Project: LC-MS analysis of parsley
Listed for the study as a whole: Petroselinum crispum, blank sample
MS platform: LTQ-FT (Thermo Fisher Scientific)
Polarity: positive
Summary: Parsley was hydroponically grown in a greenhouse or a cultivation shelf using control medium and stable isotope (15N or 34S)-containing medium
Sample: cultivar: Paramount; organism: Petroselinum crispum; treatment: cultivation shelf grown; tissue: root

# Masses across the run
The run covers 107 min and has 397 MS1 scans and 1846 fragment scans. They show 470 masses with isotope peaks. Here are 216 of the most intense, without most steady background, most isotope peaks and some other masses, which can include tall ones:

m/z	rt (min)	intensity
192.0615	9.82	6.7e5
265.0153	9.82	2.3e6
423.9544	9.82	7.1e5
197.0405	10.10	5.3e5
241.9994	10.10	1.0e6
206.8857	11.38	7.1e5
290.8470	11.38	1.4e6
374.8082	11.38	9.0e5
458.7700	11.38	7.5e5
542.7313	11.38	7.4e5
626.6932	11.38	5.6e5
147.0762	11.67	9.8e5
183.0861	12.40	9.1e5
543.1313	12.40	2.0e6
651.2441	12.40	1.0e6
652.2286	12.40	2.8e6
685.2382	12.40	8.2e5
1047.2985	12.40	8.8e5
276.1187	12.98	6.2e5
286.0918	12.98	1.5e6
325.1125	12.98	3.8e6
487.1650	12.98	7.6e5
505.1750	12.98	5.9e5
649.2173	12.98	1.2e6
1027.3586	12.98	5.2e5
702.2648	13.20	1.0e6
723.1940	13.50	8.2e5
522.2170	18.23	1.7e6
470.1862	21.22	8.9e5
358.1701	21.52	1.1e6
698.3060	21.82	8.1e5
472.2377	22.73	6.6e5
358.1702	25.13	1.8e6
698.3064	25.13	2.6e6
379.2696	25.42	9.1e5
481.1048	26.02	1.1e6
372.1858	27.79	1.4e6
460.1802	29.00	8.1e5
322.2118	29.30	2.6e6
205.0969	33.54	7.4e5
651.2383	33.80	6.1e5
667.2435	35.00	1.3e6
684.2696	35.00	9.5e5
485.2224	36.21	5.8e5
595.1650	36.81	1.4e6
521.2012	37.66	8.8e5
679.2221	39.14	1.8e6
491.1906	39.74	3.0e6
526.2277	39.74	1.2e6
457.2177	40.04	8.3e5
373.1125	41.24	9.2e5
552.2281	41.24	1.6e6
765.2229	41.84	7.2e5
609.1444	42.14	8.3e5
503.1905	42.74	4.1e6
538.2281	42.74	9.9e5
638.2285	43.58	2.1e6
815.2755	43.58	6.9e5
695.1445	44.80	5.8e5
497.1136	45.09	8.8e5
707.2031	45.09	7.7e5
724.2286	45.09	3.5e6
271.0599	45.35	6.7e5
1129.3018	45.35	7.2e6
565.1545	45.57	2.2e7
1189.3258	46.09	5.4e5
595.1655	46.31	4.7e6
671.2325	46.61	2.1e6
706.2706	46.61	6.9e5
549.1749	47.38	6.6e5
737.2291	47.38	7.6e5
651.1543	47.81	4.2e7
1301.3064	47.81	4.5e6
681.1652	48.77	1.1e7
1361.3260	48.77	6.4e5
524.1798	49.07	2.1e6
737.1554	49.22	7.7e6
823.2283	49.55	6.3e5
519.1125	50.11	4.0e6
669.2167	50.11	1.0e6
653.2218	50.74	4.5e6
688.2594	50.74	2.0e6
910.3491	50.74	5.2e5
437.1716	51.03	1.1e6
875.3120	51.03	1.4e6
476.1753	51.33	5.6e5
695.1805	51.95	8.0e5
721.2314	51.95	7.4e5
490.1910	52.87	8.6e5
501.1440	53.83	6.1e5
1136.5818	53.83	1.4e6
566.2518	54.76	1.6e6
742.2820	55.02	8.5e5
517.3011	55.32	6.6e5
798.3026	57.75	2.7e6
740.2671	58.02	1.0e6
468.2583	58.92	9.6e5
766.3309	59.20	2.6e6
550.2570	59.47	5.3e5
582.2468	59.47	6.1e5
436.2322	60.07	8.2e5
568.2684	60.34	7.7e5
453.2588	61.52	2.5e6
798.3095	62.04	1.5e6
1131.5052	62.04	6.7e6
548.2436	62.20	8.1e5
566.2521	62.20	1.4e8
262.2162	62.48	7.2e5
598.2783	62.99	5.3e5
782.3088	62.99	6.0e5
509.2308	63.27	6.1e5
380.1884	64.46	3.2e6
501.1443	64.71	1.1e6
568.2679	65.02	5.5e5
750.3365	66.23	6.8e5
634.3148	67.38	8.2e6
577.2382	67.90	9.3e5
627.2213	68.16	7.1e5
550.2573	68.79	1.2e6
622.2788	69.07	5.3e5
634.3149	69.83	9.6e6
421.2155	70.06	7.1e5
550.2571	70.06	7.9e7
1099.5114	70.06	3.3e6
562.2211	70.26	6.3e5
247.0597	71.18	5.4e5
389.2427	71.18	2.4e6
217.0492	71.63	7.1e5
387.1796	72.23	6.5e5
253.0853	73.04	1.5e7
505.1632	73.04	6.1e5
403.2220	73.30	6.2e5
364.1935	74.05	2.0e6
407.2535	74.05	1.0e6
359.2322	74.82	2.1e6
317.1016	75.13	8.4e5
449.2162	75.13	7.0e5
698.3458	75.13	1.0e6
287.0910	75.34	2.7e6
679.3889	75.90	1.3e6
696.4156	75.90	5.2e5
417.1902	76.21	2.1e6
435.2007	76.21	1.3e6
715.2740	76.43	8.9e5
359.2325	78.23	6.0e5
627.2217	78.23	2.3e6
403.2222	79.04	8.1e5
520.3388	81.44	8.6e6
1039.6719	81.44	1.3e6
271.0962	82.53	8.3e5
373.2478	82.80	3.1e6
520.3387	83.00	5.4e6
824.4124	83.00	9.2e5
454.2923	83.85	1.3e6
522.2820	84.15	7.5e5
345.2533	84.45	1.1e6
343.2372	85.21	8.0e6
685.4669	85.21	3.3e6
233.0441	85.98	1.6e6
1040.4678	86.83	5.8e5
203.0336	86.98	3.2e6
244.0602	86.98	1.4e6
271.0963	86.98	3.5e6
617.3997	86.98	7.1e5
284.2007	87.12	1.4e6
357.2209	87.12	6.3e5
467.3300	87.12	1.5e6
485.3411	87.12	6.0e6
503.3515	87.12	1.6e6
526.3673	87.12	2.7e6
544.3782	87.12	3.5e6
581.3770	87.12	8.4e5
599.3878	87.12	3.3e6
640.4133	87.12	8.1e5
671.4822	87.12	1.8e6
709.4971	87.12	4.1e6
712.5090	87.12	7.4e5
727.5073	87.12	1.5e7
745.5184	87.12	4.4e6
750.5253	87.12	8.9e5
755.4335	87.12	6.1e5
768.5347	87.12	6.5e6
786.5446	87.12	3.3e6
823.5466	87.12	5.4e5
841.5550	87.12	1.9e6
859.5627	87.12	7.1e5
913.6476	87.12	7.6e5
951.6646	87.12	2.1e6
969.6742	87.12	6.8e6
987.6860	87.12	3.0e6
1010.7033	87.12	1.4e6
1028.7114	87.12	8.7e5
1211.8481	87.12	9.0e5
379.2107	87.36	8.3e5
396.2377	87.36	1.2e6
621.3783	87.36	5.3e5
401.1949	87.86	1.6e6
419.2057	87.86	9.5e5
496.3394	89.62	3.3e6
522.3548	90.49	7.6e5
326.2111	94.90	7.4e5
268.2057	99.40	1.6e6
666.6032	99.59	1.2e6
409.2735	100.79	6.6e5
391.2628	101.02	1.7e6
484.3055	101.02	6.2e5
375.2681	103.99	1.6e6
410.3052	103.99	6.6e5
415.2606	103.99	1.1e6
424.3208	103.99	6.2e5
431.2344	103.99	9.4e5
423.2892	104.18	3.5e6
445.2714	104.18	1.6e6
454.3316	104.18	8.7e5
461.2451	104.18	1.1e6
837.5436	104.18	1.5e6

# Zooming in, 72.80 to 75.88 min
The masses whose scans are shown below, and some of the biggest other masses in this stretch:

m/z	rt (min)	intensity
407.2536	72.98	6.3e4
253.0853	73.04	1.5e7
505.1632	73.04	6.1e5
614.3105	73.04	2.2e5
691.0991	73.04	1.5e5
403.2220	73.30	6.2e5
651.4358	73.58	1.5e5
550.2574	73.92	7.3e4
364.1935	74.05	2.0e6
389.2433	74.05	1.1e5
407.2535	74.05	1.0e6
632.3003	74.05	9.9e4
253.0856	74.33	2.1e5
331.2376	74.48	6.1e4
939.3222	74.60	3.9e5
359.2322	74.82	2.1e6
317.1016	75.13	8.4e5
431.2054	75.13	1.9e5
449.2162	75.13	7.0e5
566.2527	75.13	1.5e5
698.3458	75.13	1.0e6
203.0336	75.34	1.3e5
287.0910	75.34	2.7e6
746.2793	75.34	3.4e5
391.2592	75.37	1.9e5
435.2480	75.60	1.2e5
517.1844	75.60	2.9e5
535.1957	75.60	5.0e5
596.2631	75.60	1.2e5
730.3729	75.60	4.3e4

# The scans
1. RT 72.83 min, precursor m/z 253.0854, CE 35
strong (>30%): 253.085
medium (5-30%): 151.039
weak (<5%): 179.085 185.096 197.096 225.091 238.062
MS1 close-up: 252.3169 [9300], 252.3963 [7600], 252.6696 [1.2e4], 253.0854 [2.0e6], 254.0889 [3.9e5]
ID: Likely formula C16H12O3 ([M+H]+, ion C16H13O3+). Estimated probability 0.96.
Annotated peaks: 253.085 = precursor; 225.091 = C15H13O2+ (loss of CO); 197.096 = C14H13O+ (loss of C2O2); 179.085 = C14H11+ (loss of C2H2O3); 151.039 = C8H7O3+ (loss of C8H6)

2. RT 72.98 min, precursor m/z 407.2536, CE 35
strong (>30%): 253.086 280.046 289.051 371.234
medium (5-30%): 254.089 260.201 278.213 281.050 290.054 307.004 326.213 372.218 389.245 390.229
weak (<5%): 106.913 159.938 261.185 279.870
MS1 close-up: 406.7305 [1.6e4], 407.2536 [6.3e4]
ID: Precursor loses H2O + NH3 to 372.218, 2 H2O to 371.234. No formula scored well. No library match.

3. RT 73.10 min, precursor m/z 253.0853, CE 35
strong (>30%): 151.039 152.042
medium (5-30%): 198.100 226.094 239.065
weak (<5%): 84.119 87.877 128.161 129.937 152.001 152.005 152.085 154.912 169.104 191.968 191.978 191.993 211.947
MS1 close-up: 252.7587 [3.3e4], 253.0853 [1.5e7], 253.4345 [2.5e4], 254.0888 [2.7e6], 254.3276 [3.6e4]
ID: Candidate ion formulas, none certain: C8H17N2O5S+ 0.08. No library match.

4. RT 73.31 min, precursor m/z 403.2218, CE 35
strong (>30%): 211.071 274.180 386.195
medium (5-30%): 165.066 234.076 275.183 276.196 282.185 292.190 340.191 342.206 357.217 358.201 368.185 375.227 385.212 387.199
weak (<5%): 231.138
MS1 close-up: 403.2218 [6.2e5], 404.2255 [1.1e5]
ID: Composition C22H31N2O5+; not identified further. Estimated probability 0.98.
Annotated peaks: 386.195 = C22H28NO5+ (loss of NH3); 385.212 = C22H29N2O4+ (loss of H2O); 375.227 = C21H31N2O4+ (loss of CO); 368.185 = C22H26NO4+ (loss of H2O + NH3); 358.201 = C21H28NO4+ (loss of CH3NO); 357.217 = C21H29N2O3+ (loss of CH2O2); 342.206 = C21H28NO3+ (loss of CH3NO2); 340.191 = C21H26NO3+ (loss of CH5NO2); 292.190 = C17H26NO3+ (loss of C5H5NO2); 282.185 = C19H24NO+ (loss of C3H7NO4); 276.196 = C17H26NO2+ (loss of C5H5NO3); 274.180 = C17H24NO2+ (loss of C5H7NO3); 234.076 = C12H12NO4+ (loss of C10H19NO); 231.138 = C15H19O2+ (loss of C7H12N2O3); 211.071 = C9H11N2O4+ (loss of C13H20O); 165.066 = C8H9N2O2+

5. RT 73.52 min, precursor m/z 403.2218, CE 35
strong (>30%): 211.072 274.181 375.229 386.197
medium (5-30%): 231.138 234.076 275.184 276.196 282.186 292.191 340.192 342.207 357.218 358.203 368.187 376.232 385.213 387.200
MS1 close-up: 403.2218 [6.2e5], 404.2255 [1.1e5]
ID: Composition C22H31N2O5+; not identified further. Estimated probability 0.98.
Annotated peaks: 386.197 = C22H28NO5+ (loss of NH3); 385.213 = C22H29N2O4+ (loss of H2O); 375.229 = C21H31N2O4+ (loss of CO); 368.187 = C22H26NO4+ (loss of H2O + NH3); 358.203 = C21H28NO4+ (loss of CH3NO); 357.218 = C21H29N2O3+ (loss of CH2O2); 342.207 = C21H28NO3+ (loss of CH3NO2); 340.192 = C21H26NO3+ (loss of CH5NO2); 292.191 = C17H26NO3+ (loss of C5H5NO2); 282.186 = C19H24NO+ (loss of C3H7NO4); 276.196 = C17H26NO2+ (loss of C5H5NO3); 274.181 = C17H24NO2+ (loss of C5H7NO3); 234.076 = C12H12NO4+ (loss of C10H19NO); 231.138 = C15H19O2+ (loss of C7H12N2O3); 211.072 = C9H11N2O4+ (loss of C13H20O)

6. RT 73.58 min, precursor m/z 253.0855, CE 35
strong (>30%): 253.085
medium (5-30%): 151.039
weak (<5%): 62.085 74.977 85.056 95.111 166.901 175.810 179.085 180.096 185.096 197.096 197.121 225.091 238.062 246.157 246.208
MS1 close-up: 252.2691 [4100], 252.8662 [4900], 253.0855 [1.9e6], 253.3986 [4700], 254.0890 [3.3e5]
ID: Likely formula C16H12O3 ([M+H]+, ion C16H13O3+). Estimated probability 0.95.
Annotated peaks: 253.085 = precursor; 225.091 = C15H13O2+ (loss of CO); 197.096 = C14H13O+ (loss of C2O2); 179.085 = C14H11+ (loss of C2H2O3); 151.039 = C8H7O3+ (loss of C8H6)

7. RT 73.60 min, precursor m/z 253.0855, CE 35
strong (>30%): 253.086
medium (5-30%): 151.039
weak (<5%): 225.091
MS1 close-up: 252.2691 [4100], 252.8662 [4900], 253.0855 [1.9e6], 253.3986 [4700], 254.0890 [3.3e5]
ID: Likely formula C16H12O3 ([M+H]+, ion C16H13O3+). A better scan would help confirm this. Estimated probability 0.90.
Annotated peaks: 253.086 = precursor; 225.091 = C15H13O2+ (loss of CO); 151.039 = C8H7O3+ (loss of C8H6)

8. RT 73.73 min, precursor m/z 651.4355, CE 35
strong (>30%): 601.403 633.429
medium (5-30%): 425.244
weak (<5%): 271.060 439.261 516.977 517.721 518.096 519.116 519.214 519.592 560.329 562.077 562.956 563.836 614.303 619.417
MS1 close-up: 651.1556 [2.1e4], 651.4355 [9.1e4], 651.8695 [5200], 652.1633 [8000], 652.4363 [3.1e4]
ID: Candidate ion formulas, none certain: C37H64O7P+ 0.19. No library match.

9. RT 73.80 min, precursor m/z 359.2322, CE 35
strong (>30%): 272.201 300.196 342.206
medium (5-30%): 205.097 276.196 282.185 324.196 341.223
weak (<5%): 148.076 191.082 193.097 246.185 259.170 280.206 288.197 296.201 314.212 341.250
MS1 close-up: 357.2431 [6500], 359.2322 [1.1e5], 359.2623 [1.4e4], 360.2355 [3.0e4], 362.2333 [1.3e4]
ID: Likely formula C21H30N2O3 ([M+H]+, ion C21H31N2O3+). Estimated probability 0.85.
Annotated peaks: 342.206 = C21H28NO3+ (loss of NH3); 341.223 = C21H29N2O2+ (loss of H2O); 324.196 = C21H26NO2+ (loss of H2O + NH3); 300.196 = C19H26NO2+ (loss of C2H5NO); 282.185 = C19H24NO+ (loss of C2H7NO2); 280.206 = C20H26N+ (loss of CH5NO3); 276.196 = C17H26NO2+ (loss of C4H5NO); 272.201 = C18H26NO+ (loss of C3H5NO2); 205.097 = C11H13N2O2+ (loss of C10H18O); 193.097 = C10H13N2O2+ (loss of C11H18O)

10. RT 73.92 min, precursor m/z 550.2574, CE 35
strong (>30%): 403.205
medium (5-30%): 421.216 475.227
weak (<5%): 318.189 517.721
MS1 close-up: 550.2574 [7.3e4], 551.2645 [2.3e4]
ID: Precursor loses C5H7NO3 to 421.216. Candidate ion formulas, none certain: C35H36NO5+ 0.33; C27H40N3O7S+ 0.24. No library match.

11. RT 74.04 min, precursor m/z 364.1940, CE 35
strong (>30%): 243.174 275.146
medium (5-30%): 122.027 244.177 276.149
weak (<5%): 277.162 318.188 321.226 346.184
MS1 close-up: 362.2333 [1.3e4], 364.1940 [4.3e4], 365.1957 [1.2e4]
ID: Candidate ion formulas, none certain: C20H30NO3S+ 0.76. The first would be C20H29NO3S as [M+H]+. Under C20H30NO3S+: fragment formulas: 275.146 C17H23OS+, 243.174 C17H23O+, 122.027 C3H8NO2S+. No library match.

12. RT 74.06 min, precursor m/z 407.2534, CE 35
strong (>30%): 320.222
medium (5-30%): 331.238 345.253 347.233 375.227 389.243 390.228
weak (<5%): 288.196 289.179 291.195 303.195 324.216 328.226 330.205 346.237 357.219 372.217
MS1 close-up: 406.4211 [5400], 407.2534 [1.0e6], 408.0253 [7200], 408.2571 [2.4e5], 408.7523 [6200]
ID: Likely formula C22H34N2O5 ([M+H]+, ion C22H35N2O5+). Estimated probability 0.74.
Annotated peaks: 390.228 = C22H32NO5+ (loss of NH3); 389.243 = C22H33N2O4+ (loss of H2O); 375.227 = C21H31N2O4+ (loss of CH4O); 372.217 = C22H30NO4+ (loss of H2O + NH3); 347.233 = C20H31N2O3+ (loss of C2H4O2); 345.253 = C21H33N2O2+ (loss of CH2O3); 331.238 = C20H31N2O2+ (loss of C2H4O3); 320.222 = C19H30NO3+ (loss of C3H5NO2)

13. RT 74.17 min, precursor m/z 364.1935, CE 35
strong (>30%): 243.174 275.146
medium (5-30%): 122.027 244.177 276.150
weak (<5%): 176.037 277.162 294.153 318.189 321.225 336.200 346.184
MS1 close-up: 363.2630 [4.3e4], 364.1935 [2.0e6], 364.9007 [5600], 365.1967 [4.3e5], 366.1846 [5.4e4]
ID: Candidate ion formulas, none certain: C20H30NO3S+ 0.80. The first would be C20H29NO3S as [M+H]+. Under C20H30NO3S+: assigned ions: 275.146 C17H23OS+, 243.174 C17H23O+, 122.027 C3H8NO2S+. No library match.

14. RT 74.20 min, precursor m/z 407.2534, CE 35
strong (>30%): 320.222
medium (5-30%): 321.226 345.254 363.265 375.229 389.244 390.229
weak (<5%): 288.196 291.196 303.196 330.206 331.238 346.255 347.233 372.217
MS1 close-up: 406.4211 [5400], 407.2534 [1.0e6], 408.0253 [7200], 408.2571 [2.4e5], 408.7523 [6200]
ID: Likely formula C22H34N2O5 ([M+H]+, ion C22H35N2O5+). Estimated probability 0.73.
Annotated peaks: 389.244 = C22H33N2O4+ (loss of H2O); 375.229 = C21H31N2O4+ (loss of CH4O); 363.265 = C21H35N2O3+ (loss of CO2); 345.254 = C21H33N2O2+ (loss of CH2O3); 331.238 = C20H31N2O2+ (loss of C2H4O3); 320.222 = C19H30NO3+ (loss of C3H5NO2)

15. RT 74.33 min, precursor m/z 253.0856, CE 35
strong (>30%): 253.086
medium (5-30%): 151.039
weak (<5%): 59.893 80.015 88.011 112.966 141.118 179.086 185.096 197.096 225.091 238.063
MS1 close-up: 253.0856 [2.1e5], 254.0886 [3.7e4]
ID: Composition C16H13O3+; not identified further. Estimated probability 1.00.
Annotated peaks: 253.086 = precursor; 225.091 = C15H13O2+ (loss of CO); 197.096 = C14H13O+ (loss of C2O2); 179.086 = C14H11+ (loss of C2H2O3); 151.039 = C8H7O3+ (loss of C8H6)

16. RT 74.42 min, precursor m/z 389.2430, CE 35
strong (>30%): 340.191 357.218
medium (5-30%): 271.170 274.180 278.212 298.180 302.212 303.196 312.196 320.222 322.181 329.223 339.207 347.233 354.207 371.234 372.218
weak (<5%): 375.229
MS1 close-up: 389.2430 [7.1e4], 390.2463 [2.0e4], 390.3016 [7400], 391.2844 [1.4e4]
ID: This mass peaks at the same time as that of scan 14, which has this ion among its fragments, so it may be a piece formed before the scan. From this scan alone: Likely formula C22H32N2O4 ([M+H]+, ion C22H33N2O4+). Estimated probability 0.71.
Annotated peaks: 375.229 = C21H31N2O4+ (loss of CH2); 372.218 = C22H30NO4+ (loss of NH3); 371.234 = C22H31N2O3+ (loss of H2O); 357.218 = C21H29N2O3+ (loss of CH4O); 354.207 = C22H28NO3+ (loss of H2O + NH3); 347.233 = C20H31N2O3+ (loss of C2H2O); 340.191 = C21H26NO3+; 339.207 = C21H27N2O2+; 329.223 = C20H29N2O2+ (loss of C2H4O2); 322.181 = C21H24NO2+; 320.222 = C19H30NO3+ (loss of C3H3NO); 312.196 = C20H26NO2+ (loss of C2H7NO2); 303.196 = C19H27O3+ (loss of C3H6N2O); 302.212 = C19H28NO2+ (loss of C3H5NO2); 298.180 = C19H24NO2+ (loss of C3H9NO2); 278.212 = C17H28NO2+ (loss of C5H5NO2); 274.180 = C17H24NO2+ (loss of C5H9NO2); 271.170 = C18H23O2+ (loss of C4H10N2O2)

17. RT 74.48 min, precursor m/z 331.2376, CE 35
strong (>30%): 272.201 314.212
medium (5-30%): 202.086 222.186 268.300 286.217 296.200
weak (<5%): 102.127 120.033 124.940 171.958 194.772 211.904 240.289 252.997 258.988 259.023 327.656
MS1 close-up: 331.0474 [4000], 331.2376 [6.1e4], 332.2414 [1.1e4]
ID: Composition C20H31N2O2+; not identified further. Estimated probability 0.91.
Annotated peaks: 314.212 = C20H28NO2+ (loss of NH3); 296.200 = C20H26NO+ (loss of H2O + NH3); 286.217 = C19H28NO+ (loss of CH3NO); 272.201 = C18H26NO+ (loss of C2H5NO); 222.186 = C14H24NO+ (loss of C6H7NO); 202.086 = C12H12NO2+ (loss of C8H19N)

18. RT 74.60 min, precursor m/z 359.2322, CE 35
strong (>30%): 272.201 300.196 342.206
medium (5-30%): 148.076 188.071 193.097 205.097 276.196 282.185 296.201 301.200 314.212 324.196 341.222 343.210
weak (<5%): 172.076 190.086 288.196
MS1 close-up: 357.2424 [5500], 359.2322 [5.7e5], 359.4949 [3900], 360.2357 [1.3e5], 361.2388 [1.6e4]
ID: Likely formula C21H30N2O3 ([M+H]+, ion C21H31N2O3+). Estimated probability 0.85.
Annotated peaks: 342.206 = C21H28NO3+ (loss of NH3); 341.222 = C21H29N2O2+ (loss of H2O); 324.196 = C21H26NO2+ (loss of H2O + NH3); 314.212 = C20H28NO2+ (loss of CH3NO); 300.196 = C19H26NO2+ (loss of C2H5NO); 296.201 = C20H26NO+ (loss of CH5NO2); 288.196 = C18H26NO2+ (loss of C3H5NO); 282.185 = C19H24NO+ (loss of C2H7NO2); 276.196 = C17H26NO2+ (loss of C4H5NO); 272.201 = C18H26NO+ (loss of C3H5NO2); 205.097 = C11H13N2O2+ (loss of C10H18O); 193.097 = C10H13N2O2+ (loss of C11H18O); 190.086 = C11H12NO2+ (loss of C10H19NO); 188.071 = C11H10NO2+ (loss of C10H21NO); 172.076 = C11H10NO+ (loss of C10H21NO2); 148.076 = C9H10NO+

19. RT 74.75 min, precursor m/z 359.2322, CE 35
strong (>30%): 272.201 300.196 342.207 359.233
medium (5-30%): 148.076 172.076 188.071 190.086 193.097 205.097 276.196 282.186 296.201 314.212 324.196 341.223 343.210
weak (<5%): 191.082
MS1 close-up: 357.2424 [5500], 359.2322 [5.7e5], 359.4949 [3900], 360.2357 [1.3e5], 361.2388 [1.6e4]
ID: Likely formula C21H30N2O3 ([M+H]+, ion C21H31N2O3+). Estimated probability 0.85.
Annotated peaks: 359.233 = precursor; 342.207 = C21H28NO3+ (loss of NH3); 341.223 = C21H29N2O2+ (loss of H2O); 324.196 = C21H26NO2+ (loss of H2O + NH3); 314.212 = C20H28NO2+ (loss of CH3NO); 300.196 = C19H26NO2+ (loss of C2H5NO); 296.201 = C20H26NO+ (loss of CH5NO2); 282.186 = C19H24NO+ (loss of C2H7NO2); 276.196 = C17H26NO2+ (loss of C4H5NO); 272.201 = C18H26NO+ (loss of C3H5NO2); 205.097 = C11H13N2O2+ (loss of C10H18O); 193.097 = C10H13N2O2+ (loss of C11H18O); 191.082 = C10H11N2O2+ (loss of C11H20O); 190.086 = C11H12NO2+ (loss of C10H19NO); 188.071 = C11H10NO2+ (loss of C10H21NO); 172.076 = C11H10NO+ (loss of C10H21NO2); 148.076 = C9H10NO+

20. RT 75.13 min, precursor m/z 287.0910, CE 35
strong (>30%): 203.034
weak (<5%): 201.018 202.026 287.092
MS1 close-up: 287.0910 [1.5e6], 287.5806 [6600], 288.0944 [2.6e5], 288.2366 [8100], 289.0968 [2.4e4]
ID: Composition C16H15O5+; not identified further. Estimated probability 1.00. Class: Coumarins and derivatives.
Annotated peaks: 287.092 = precursor; 203.034 = C11H7O4+ (loss of C5H8O)
Chance of each structure: Oxypeucedanin, CC1(C)OC1COc1c2ccoc2cc2oc(=O)ccc12 as [M+H]+ (0.26); Pabulenol, C=C(C)C(O)COc1c2ccoc2cc2oc(=O)ccc12 as [M+H]+ (0.06); Heraclenol, CC(C)(O)C(O)COc1c2occc2cc2ccc(=O)oc12 as [M+H-H2O]+ (0.06); 9-(2-hydroxy-3-methylbut-2-enoxy)furo[3,2-g]chromen-7-one, CC(C)=C(O)COc1c2occc2cc2ccc(=O)oc12 as [M+H]+ (0.04); not listed (0.58)

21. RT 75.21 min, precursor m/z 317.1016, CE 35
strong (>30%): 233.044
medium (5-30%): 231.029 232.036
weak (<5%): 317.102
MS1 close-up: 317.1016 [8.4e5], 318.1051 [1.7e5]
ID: Composition C17H17O6+; not identified further. Estimated probability 1.00. Class: Coumarins and derivatives.
Annotated peaks: 317.102 = precursor; 233.044 = C12H9O5+ (loss of C5H8O); 231.029 = C12H7O5+ (loss of C5H10O)

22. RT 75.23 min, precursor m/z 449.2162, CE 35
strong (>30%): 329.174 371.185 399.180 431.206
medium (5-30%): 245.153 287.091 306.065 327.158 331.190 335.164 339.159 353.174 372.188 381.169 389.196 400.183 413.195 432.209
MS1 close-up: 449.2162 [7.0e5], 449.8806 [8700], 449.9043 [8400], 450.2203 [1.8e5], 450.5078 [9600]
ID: Likely formula C24H32O8 ([M+H]+, ion C24H33O8+). Estimated probability 0.91.
Annotated peaks: 431.206 = C24H31O7+ (loss of H2O); 413.195 = C24H29O6+ (loss of 2 H2O); 399.180 = C23H27O6+; 389.196 = C22H29O6+ (loss of C2H4O2); 381.169 = C23H25O5+; 371.185 = C22H27O5+ (loss of C2H6O3); 353.174 = C22H25O4+; 339.159 = C21H23O4+; 335.164 = C22H23O3+; 331.190 = C20H27O4+ (loss of C4H6O4); 329.174 = C20H25O4+ (loss of C4H8O4); 327.158 = C20H23O4+ (loss of C4H10O4); 287.091 = C16H15O5+ (loss of C8H18O3); 245.153 = C16H21O2+

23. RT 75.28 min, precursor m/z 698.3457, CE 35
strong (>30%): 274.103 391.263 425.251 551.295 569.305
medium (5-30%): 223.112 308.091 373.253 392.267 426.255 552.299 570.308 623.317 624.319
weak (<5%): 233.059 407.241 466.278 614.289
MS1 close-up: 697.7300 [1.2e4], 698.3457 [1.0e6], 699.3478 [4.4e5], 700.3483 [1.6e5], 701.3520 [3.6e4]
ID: Precursor loses C5H7NO3 to 569.305. No formula scored well. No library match.

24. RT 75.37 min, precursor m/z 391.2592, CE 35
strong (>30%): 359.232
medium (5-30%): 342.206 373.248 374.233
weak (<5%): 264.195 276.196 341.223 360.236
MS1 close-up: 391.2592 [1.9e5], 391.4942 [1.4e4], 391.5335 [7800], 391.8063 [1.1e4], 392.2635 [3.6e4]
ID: Likely formula C22H34N2O4 ([M+H]+, ion C22H35N2O4+). Estimated probability 0.92.
Annotated peaks: 374.233 = C22H32NO4+ (loss of NH3); 373.248 = C22H33N2O3+ (loss of H2O); 359.232 = C21H31N2O3+ (loss of CH4O); 342.206 = C21H28NO3+; 276.196 = C17H26NO2+ (loss of C5H9NO2)
Chance of each structure for C22H34N2O4 [M+H]+: methyl 3,5-bis(7-amino-2-oxoheptyl)benzoate, COC(=O)c1cc(CC(=O)CCCCCN)cc(CC(=O)CCCCCN)c1 (0.12); COC(=O)C1=COC(C)C2CN3CCC4C5CCC(OC)CC5NC4C3CC12 (0.04); not listed (0.84)

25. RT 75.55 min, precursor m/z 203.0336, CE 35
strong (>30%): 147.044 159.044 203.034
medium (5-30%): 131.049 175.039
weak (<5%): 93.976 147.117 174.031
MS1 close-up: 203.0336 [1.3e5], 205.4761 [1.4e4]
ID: This mass peaks at the same time as that of scan 20, whose fragments include this mass, so it may be a piece broken off in the ion source. Without that clue: Likely formula C11H6O4 ([M+H]+, ion C11H7O4+). Estimated probability 0.97. Class: Coumarins and derivatives.
Annotated peaks: 203.034 = precursor; 175.039 = C10H7O3+ (loss of CO); 159.044 = C10H7O2+ (loss of CO2); 147.044 = C9H7O2+ (loss of C2O2); 131.049 = C9H7O+ (loss of C2O3)
Chance of each structure for C11H6O4 [M+H]+: Bergaptol, O=c1ccc2c(O)c3ccoc3cc2o1 (0.10); Isobergaptol, O=c1ccc2c(O)cc3occc3c2o1 (0.09); O=c1ccc2cc3c(cc2o1)OC1OC31 (0.07); Heratomol, O=c1ccc2cc(O)c3occc3c2o1 (0.03); not listed (0.71)

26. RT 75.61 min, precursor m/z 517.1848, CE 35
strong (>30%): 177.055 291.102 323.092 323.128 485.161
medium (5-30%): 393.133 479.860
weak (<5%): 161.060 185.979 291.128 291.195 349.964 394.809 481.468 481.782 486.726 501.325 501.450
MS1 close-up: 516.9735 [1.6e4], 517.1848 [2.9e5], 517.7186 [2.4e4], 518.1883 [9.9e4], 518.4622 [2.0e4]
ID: Candidate ion formulas, none certain: C30H29O8+ 0.63. Under C30H29O8+: fragments: 485.161 C29H25O7+, 393.133 C23H21O6+, 323.128 C20H19O4+, 323.092 C19H15O5+, 291.102 C19H15O3+, 177.055 C10H9O3+. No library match.

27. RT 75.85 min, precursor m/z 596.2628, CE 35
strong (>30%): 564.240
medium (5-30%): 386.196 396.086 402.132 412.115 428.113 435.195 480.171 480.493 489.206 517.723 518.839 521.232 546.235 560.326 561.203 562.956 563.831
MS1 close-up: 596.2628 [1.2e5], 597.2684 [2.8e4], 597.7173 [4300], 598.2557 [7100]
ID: Precursor loses C2H5NO2 to 521.232. Candidate ion formulas, none certain: C36H38NO7+ 0.22. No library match.

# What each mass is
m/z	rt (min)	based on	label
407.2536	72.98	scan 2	no label
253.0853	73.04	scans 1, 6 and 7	probably C16H12O3 [M+H]+
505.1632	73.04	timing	probably [2M+H]+ of the molecule that gives 253.0853 (C16H12O3)
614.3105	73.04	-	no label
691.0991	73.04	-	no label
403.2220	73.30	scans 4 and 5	C22H31N2O5+
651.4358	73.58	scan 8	no label
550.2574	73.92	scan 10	no label
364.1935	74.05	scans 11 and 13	no label
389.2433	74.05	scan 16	probably C22H32N2O4 [M+H]+
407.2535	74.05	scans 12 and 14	probably C22H34N2O5 [M+H]+
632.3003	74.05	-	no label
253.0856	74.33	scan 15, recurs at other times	C16H13O3+ (perhaps background, or a peak's tail)
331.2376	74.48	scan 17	C20H31N2O2+
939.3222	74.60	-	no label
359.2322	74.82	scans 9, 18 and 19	probably C21H30N2O3 [M+H]+
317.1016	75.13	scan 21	C17H17O6+
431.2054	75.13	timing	probably [M+H-H2O]+ of the molecule that gives 449.2162 (C24H32O8)
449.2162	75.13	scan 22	probably C24H32O8 [M+H]+
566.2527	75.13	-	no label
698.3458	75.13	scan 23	no label
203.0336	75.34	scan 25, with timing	C11H7O4+, probably an in-source fragment of the molecule that gives 287.0910 (C16H15O5+)
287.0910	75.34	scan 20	C16H15O5+
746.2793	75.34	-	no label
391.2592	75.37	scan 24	probably C22H34N2O4 [M+H]+
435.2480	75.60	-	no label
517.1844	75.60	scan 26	no label
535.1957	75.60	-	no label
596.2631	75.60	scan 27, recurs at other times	no label (perhaps background, or a peak's tail)
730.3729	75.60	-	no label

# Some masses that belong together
- At 73.04 min, 2 masses probably come from one molecule, C16H12O3: 253.0853 [M+H]+ and 505.1632 [2M+H]+.
- At 75.13 min, 2 masses probably come from one molecule, C24H32O8: 449.2162 [M+H]+ and 431.2054 [M+H-H2O]+.